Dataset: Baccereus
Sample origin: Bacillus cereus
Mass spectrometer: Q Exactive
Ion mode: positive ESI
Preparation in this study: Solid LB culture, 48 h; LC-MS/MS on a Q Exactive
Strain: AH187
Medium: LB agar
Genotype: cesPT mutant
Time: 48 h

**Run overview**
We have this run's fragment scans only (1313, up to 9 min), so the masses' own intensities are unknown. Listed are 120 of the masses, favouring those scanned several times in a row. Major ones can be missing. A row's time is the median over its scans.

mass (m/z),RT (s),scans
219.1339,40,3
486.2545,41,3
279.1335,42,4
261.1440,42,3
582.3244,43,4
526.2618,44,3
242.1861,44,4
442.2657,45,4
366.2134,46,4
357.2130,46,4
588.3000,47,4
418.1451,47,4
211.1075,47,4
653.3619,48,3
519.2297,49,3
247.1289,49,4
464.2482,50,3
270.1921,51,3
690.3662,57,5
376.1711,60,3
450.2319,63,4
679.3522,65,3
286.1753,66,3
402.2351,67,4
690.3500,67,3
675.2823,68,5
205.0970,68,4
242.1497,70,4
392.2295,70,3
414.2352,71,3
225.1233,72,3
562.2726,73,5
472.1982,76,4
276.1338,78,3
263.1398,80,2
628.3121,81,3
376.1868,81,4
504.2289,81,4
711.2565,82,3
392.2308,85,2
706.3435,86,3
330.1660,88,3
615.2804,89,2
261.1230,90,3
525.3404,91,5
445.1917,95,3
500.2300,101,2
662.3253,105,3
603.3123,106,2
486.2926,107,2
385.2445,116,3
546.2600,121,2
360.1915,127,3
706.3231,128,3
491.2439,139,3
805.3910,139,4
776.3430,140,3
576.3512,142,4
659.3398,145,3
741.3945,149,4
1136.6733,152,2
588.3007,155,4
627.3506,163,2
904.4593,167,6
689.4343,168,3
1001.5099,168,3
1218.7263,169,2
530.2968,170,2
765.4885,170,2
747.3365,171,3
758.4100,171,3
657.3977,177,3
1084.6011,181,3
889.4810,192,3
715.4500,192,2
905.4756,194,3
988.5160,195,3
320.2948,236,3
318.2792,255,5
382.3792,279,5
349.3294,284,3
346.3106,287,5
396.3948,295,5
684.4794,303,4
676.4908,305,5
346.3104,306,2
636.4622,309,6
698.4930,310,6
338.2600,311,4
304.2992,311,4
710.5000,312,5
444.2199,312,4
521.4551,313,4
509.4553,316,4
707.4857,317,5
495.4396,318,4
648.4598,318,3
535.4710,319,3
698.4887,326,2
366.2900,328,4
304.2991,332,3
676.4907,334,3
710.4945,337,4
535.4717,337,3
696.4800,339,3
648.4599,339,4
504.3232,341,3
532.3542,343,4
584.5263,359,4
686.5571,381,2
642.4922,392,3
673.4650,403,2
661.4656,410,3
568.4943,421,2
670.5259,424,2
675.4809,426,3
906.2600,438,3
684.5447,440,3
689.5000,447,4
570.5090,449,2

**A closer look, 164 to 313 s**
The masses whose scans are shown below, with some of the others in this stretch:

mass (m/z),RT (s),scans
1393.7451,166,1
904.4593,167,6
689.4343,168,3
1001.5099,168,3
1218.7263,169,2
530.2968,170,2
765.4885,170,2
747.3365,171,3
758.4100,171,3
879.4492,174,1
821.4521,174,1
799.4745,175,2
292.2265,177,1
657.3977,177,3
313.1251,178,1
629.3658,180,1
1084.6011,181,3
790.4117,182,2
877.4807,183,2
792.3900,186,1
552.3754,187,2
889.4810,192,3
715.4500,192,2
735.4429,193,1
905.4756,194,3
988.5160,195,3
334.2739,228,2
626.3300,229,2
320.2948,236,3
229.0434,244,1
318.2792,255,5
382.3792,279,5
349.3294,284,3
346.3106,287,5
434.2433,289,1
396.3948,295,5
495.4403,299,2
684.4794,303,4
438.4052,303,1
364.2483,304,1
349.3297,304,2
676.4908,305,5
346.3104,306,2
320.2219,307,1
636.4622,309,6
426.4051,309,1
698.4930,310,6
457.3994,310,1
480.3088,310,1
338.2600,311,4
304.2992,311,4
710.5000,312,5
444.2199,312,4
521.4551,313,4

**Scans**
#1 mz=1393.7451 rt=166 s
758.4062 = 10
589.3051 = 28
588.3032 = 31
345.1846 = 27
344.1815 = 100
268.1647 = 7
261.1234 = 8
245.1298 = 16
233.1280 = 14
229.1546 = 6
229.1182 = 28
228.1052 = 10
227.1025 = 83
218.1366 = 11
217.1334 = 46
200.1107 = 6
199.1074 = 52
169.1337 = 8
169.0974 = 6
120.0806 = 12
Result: Fragments with one fitting formula: 169.1337 C9H17N2O+, 120.0806 C8H10N+.

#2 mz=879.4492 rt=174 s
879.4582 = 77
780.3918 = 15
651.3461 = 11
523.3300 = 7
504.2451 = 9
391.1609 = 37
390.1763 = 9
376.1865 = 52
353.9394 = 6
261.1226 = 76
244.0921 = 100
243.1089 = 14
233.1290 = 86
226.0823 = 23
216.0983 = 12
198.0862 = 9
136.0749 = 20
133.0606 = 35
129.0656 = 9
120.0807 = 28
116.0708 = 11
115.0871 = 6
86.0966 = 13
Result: Fragments with one fitting formula: 129.0656 C5H9N2O2+, 120.0807 C8H10N+, 116.0708 C5H10NO2+, 115.0871 C5H11N2O+, 86.0966 C5H12N+. Often a marker: 120.0807 (phenylalanine immonium); isomers are possible.

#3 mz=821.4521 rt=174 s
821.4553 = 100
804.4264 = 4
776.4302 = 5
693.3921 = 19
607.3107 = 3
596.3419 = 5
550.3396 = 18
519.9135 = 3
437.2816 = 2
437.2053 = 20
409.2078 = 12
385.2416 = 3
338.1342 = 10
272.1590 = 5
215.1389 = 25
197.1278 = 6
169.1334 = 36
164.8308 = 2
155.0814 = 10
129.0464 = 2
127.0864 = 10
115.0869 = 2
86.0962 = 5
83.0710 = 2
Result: Precursor loses NH3 to 804.4264, CH3NO to 776.4302. Fragments with one fitting formula: 169.1334 C9H17N2O+, 155.0814 C7H11N2O2+, 127.0864 C6H11N2O+, 115.0869 C5H11N2O+, 86.0962 C5H12N+.

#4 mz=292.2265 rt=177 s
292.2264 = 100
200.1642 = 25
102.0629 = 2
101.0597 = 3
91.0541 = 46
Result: Ion C18H30NO2+, likely [M]+ of C18H30NO2; structure open.
Annotated peaks:
292.2264 C18H30NO2+ precursor
200.1642 C11H22NO2+ loss of C7H8
101.0597 C5H9O2+
91.0541 C7H7+
Candidates, with the chance of each:
14% C[N+](C)(CCCCCCCCC(=O)O)Cc1ccccc1 as [M]+ (in silico)
3% 11-(benzylamino)undecanoic acid, O=C(O)CCCCCCCCCCNCc1ccccc1 as [M+H]+
83% other

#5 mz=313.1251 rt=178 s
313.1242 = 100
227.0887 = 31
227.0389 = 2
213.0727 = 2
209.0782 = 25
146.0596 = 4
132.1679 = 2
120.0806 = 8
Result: Fragments with one fitting formula: 120.0806 C8H10N+. Often a marker: 120.0806 (phenylalanine immonium); isomers are possible. Candidate ion formulas, none certain: C13H22NaO7+, score 0.09.

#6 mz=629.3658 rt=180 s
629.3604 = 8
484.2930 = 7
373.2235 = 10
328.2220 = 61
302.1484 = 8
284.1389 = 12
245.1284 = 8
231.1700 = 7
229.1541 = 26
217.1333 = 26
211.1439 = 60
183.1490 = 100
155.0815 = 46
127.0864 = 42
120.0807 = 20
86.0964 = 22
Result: [M+H]+ of C32H48N6O7; a weak lead is CCC(C)C(NC(=O)C1CCCN1C(=O)C(Cc1ccccc1)NC(=O)C1CCCN1C(=O)CN)C(=O)NC(C(=O)O)C(C)C or something close to it. Likely class: Polypeptides.
Annotated peaks:
629.3604 C32H49N6O7+ precursor
328.2220 C16H30N3O4+
284.1389 C16H18N3O2+
245.1284 C14H17N2O2+
231.1700 C11H23N2O3+
229.1541 C11H21N2O3+
217.1333 C13H17N2O+
211.1439 C11H19N2O2+
183.1490 C10H19N2O+
155.0815 C7H11N2O2+
127.0864 C6H11N2O+
120.0807 C8H10N+
86.0964 C5H12N+
Candidates for C32H48N6O7 [M+H]+, with the chance of each:
42% CCC(C)C(NC(=O)C1CCCN1C(=O)C(Cc1ccccc1)NC(=O)C1CCCN1C(=O)CN)C(=O)NC(C(=O)O)C(C)C
7% CC(C)CC(NC(=O)C1CCCN1C(=O)C(Cc1ccccc1)NC(=O)C1CCCN1C(=O)CN)C(=O)NC(C(=O)O)C(C)C (in silico)
51% other

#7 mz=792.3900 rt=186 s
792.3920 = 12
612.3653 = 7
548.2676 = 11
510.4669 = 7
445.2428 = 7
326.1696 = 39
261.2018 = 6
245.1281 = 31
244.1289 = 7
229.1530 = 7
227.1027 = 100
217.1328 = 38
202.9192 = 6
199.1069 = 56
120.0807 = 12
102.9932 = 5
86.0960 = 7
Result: Tentative composition C40H54N7O10+. This ion alone may not settle the call.
Annotated peaks:
792.3920 C40H54N7O10+ precursor
548.2676 C21H38N7O10+
261.2018 C10H25N6O2+
245.1281 C14H17N2O2+
244.1289 C10H18N3O4+
217.1328 C13H17N2O+
199.1069 C9H15N2O3+
120.0807 C8H10N+
86.0960 C5H12N+

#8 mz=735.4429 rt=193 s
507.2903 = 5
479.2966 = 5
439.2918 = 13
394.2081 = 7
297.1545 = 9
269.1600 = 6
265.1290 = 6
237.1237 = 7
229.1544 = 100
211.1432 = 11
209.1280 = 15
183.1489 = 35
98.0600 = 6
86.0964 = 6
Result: Fragments with one fitting formula: 98.0600 C5H8NO+, 86.0964 C5H12N+. Candidate ion formulas, none certain: C39H63N2O11+, score 0.11.

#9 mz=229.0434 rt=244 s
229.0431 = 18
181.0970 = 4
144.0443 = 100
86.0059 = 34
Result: Likely Indothiazinone, O=C(c1nccs1)c1c[nH]c2ccccc12 (C12H8N2OS, [M+H]+). Likely class: Indoles and derivatives.
Annotated peaks:
229.0431 C12H9N2OS+ precursor
144.0443 C9H6NO+ (piece *C(=O)c1c[nH]c2ccccc12)
86.0059 C3H4NS+
Candidates for C12H8N2OS [M+H]+, with the chance of each:
80% Indothiazinone, O=C(c1nccs1)c1c[nH]c2ccccc12
20% other

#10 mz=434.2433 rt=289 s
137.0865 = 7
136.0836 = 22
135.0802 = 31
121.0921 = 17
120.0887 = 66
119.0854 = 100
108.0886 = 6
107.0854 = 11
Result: Candidate ion formulas, none certain: C26H32N3O3+, score 0.81. Top candidate: [M+H]+ of C26H31N3O3. Under C26H32N3O3+: peaks explained: 135.0802 C9H11O+, 119.0854 C9H11+, 107.0854 C8H11+.

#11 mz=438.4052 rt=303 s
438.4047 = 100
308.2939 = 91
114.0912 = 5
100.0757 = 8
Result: Ion C26H52N3O2+, likely [M+H]+ of C26H51N3O2; structure open.
Annotated peaks:
438.4047 C26H52N3O2+ precursor
308.2939 C20H38NO+
114.0912 C6H12NO+
100.0757 C5H10NO+

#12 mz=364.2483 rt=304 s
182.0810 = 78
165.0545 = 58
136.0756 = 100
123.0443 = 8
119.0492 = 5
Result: [M+H]+, C21H33NO4, N(C(=O)CCCCCCCCCCC)C(Cc1ccc(O)cc1)C(=O)O, N-Dodecanoyl-L-Tyrosine [level 2] Chain isomers are possible. Belongs to Organic acids and derivatives / Carboxylic acids and derivatives.
Annotated peaks:
182.0810 C9H12NO3+
165.0545 C9H9O3+
136.0756 C8H10NO+
123.0443 C7H7O2+
119.0492 C8H7O+

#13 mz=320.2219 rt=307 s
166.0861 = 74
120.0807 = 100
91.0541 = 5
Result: [M+H]+ of Phe-C10:0 (C19H29NO3); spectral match. CCCCCCCCCC(=O)NC(Cc1ccccc1)C(=O)O.
Annotated peaks:
166.0861 C9H12NO2+ (piece *NC(Cc1ccccc1)C(=O)O)
120.0807 C8H10N+ phenylalanine immonium

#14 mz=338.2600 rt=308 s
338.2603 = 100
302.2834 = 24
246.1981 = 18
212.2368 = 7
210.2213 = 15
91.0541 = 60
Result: The ion is C21H37ClN+. Likely class: Benzene and substituted derivatives.
Annotated peaks:
338.2603 C21H37ClN+ precursor
302.2834 C21H36N+ loss of HCl
246.1981 C14H29ClN+ loss of C7H8
212.2368 C14H30N+
210.2213 C14H28N+
91.0541 C7H7+

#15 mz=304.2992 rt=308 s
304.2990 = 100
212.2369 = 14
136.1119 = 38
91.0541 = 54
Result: Ion C21H38N+, likely [M]+ of C21H38N; structure open. Likely class: Benzene and substituted derivatives.
Annotated peaks:
304.2990 C21H38N+ precursor
212.2369 C14H30N+ loss of C7H8
136.1119 C9H14N+
91.0541 C7H7+

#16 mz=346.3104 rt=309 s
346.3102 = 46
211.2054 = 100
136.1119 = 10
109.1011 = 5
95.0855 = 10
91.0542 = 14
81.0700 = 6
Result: Ion C23H40NO+, likely [M]+ of C23H40NO; structure open. Likely class: Benzene and substituted derivatives.
Annotated peaks:
346.3102 C23H40NO+ precursor
211.2054 C14H27O+
136.1119 C9H14N+
109.1011 C8H13+
95.0855 C7H11+
91.0542 C7H7+
81.0700 C6H9+
Candidates for C23H40NO [M]+, with the chance of each:
17% CCCCCCCCCCC(=O)CCC[N+](C)(C)Cc1ccccc1 (in silico)
83% other

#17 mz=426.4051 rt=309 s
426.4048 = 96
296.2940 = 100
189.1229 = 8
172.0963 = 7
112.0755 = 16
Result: Candidate ion formulas, none certain: C25H52N3O2+, score 0.55. Top candidate: [M+H]+ of C25H51N3O2. Under C25H52N3O2+: assigned product ions: 296.2940 C19H38NO+, 112.0755 C6H10NO+.

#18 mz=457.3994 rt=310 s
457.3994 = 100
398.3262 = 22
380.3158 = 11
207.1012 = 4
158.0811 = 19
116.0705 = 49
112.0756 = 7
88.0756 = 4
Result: The ion is C26H53N2O4+.
Annotated peaks:
457.3994 C26H53N2O4+ precursor
398.3262 C23H44NO4+ loss of C3H9N
380.3158 C23H42NO3+
207.1012 C12H15O3+
158.0811 C7H12NO3+
116.0705 C5H10NO2+
112.0756 C6H10NO+
88.0756 C4H10NO+

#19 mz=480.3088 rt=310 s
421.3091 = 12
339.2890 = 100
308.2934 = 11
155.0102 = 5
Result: [M+H]+ of LPE 18:1, C23H46NO7P (rule-based lipid annotation).
Annotated peaks:
421.3091 C22H46O5P+ loss of CHNO2
339.2890 C21H39O3+
308.2934 C20H38NO+
155.0102 C3H8O5P+

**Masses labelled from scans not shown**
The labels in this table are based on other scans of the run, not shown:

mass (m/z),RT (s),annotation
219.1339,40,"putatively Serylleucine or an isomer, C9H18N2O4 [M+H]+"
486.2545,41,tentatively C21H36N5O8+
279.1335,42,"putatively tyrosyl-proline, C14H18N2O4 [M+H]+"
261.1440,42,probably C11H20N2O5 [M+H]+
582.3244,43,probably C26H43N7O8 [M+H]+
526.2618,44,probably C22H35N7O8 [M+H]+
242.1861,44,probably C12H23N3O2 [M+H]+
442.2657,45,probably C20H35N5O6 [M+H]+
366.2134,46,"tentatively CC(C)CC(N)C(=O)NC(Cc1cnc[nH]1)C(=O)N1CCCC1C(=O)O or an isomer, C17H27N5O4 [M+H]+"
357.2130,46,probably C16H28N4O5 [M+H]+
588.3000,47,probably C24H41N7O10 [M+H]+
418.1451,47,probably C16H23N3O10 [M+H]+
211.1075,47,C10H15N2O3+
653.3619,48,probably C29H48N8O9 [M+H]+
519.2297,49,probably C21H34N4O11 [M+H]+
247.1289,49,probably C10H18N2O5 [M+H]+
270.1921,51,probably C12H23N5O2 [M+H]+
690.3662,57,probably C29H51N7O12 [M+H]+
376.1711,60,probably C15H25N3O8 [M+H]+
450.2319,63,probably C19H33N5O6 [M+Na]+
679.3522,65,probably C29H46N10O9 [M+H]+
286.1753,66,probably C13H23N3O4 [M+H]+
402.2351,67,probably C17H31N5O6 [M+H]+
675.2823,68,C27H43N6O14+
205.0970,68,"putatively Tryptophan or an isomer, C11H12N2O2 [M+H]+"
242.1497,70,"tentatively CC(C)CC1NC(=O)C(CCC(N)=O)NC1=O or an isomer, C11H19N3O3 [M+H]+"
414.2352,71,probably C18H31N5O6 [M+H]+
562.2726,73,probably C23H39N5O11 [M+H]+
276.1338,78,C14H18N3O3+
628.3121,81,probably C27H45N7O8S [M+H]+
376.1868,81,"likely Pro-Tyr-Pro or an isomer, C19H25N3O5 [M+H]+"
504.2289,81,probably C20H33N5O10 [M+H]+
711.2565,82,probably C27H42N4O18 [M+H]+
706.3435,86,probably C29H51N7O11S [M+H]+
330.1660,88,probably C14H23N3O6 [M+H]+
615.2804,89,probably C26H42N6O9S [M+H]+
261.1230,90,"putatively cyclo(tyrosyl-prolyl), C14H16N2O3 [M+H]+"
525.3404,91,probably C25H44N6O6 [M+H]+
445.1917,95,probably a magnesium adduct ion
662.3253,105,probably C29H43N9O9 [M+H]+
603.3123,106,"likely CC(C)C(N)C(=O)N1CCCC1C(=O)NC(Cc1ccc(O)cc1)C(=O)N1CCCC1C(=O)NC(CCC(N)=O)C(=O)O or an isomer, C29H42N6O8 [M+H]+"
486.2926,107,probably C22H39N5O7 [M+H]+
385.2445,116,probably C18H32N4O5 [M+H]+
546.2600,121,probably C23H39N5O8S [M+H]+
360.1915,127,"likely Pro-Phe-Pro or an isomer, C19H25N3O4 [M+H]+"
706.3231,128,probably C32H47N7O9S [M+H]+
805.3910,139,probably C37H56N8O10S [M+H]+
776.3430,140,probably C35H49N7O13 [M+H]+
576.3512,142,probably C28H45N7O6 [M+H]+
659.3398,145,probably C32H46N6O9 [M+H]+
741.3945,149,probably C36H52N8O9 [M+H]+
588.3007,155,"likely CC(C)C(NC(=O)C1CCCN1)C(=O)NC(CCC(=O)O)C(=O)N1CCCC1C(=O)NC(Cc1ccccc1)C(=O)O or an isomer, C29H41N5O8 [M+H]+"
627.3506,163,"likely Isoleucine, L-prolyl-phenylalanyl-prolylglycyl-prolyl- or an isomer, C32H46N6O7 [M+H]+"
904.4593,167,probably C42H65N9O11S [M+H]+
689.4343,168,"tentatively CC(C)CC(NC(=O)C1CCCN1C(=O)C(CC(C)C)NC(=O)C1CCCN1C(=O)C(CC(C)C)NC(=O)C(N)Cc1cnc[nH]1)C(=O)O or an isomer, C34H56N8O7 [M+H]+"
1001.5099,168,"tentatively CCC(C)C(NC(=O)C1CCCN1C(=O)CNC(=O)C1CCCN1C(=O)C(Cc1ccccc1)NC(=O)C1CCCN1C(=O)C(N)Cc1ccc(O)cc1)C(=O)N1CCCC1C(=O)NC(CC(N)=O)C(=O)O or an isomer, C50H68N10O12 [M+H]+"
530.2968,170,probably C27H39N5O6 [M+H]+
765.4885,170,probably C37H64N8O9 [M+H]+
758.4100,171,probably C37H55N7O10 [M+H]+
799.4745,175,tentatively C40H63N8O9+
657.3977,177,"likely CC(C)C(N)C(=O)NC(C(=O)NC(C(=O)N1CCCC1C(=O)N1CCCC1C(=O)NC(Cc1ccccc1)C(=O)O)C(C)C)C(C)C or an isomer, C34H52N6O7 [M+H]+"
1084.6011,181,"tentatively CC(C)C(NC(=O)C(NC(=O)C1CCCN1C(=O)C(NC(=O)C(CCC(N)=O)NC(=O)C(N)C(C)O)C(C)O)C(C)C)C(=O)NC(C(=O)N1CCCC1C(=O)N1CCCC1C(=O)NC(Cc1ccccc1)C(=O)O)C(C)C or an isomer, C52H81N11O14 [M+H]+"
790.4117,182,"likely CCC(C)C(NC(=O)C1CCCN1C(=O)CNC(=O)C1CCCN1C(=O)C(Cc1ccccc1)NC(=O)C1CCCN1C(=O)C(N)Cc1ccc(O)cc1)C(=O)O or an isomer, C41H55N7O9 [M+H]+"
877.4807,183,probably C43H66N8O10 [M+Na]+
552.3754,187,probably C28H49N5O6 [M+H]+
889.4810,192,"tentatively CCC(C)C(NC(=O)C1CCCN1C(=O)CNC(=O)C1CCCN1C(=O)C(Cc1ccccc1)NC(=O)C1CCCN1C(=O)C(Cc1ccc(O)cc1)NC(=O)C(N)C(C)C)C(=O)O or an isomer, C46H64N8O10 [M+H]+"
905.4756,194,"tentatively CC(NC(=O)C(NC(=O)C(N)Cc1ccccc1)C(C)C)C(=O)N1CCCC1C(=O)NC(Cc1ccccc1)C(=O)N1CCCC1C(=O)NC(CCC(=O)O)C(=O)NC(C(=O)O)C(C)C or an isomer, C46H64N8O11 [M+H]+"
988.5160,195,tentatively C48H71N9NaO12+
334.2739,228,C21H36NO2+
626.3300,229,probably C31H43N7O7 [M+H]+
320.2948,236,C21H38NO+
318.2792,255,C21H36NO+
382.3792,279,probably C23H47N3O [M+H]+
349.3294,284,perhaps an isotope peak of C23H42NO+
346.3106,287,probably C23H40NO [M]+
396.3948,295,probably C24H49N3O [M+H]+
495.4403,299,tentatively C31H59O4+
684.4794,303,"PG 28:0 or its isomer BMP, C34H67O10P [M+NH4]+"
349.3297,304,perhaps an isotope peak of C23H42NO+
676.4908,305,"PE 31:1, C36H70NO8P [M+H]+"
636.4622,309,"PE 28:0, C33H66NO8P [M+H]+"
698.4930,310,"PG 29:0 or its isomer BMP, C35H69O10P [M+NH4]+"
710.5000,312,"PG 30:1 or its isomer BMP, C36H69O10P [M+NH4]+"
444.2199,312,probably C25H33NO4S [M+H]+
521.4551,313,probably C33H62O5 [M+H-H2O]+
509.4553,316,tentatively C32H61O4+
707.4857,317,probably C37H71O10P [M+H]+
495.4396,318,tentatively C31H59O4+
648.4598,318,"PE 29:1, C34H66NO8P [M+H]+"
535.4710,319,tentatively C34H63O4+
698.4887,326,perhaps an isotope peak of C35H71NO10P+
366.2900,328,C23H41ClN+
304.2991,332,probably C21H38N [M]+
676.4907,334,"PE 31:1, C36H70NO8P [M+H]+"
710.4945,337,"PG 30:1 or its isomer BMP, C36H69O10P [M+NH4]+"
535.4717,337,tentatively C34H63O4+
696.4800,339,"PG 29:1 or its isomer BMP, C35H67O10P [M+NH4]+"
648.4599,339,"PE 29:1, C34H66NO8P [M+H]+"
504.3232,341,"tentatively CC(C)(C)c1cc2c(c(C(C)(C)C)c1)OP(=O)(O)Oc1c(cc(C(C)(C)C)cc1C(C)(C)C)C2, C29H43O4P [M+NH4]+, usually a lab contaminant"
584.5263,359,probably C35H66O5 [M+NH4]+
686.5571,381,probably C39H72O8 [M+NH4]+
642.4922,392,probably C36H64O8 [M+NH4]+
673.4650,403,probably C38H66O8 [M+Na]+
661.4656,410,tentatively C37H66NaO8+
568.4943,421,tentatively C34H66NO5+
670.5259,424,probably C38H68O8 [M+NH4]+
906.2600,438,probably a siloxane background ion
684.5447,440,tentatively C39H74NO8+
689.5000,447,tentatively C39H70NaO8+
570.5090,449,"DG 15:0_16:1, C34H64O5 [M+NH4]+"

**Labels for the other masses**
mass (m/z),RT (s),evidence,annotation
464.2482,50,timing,probably [M+Na]+ of the molecule that gives 442.2657 (C20H35N5O6)
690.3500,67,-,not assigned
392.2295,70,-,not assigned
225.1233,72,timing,probably [M+H-NH3]+ of the molecule that gives 242.1497 (tentatively CC(C)CC1NC(=O)C(CCC(N)=O)NC1=O or an isomer)
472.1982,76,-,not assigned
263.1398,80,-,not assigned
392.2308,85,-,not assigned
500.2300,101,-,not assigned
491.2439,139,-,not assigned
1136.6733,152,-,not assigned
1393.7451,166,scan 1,not assigned
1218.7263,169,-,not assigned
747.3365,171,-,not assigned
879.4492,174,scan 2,not assigned
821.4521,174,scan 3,not assigned
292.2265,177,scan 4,probably C18H30NO2 [M]+
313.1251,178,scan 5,not assigned
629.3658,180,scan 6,"tentatively CCC(C)C(NC(=O)C1CCCN1C(=O)C(Cc1ccccc1)NC(=O)C1CCCN1C(=O)CN)C(=O)NC(C(=O)O)C(C)C or an isomer, C32H48N6O7 [M+H]+"
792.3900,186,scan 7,tentatively C40H54N7O10+
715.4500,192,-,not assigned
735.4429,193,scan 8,not assigned
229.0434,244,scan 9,"likely Indothiazinone, C12H8N2OS [M+H]+"
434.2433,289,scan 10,not assigned
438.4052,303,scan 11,probably C26H51N3O2 [M+H]+
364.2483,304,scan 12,"putatively N-Dodecanoyl-L-Tyrosine or an isomer, C21H33NO4 [M+H]+"
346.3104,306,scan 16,probably C23H40NO [M]+
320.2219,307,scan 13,"putatively Phe-C10:0, C19H29NO3 [M+H]+"
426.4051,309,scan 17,not assigned
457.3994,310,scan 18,C26H53N2O4+
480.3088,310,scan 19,"LPE 18:1, C23H46NO7P [M+H]+"
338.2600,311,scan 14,C21H37ClN+
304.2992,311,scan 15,probably C21H38N [M]+
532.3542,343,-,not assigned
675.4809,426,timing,probably [M+Na]+ of the molecule that gives 670.5259 (C38H68O8)

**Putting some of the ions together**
- At 45 s, 2 masses probably come from one molecule, C20H35N5O6: 442.2657 [M+H]+ and 464.2482 [M+Na]+.
- At 70 s, 2 masses probably come from one molecule, tentatively CC(C)CC1NC(=O)C(CCC(N)=O)NC1=O or an isomer (C11H19N3O3): 242.1497 [M+H]+ and 225.1233 [M+H-NH3]+.
- At 424 s, 2 masses probably come from one molecule, C38H68O8: 670.5259 [M+NH4]+ and 675.4809 [M+Na]+.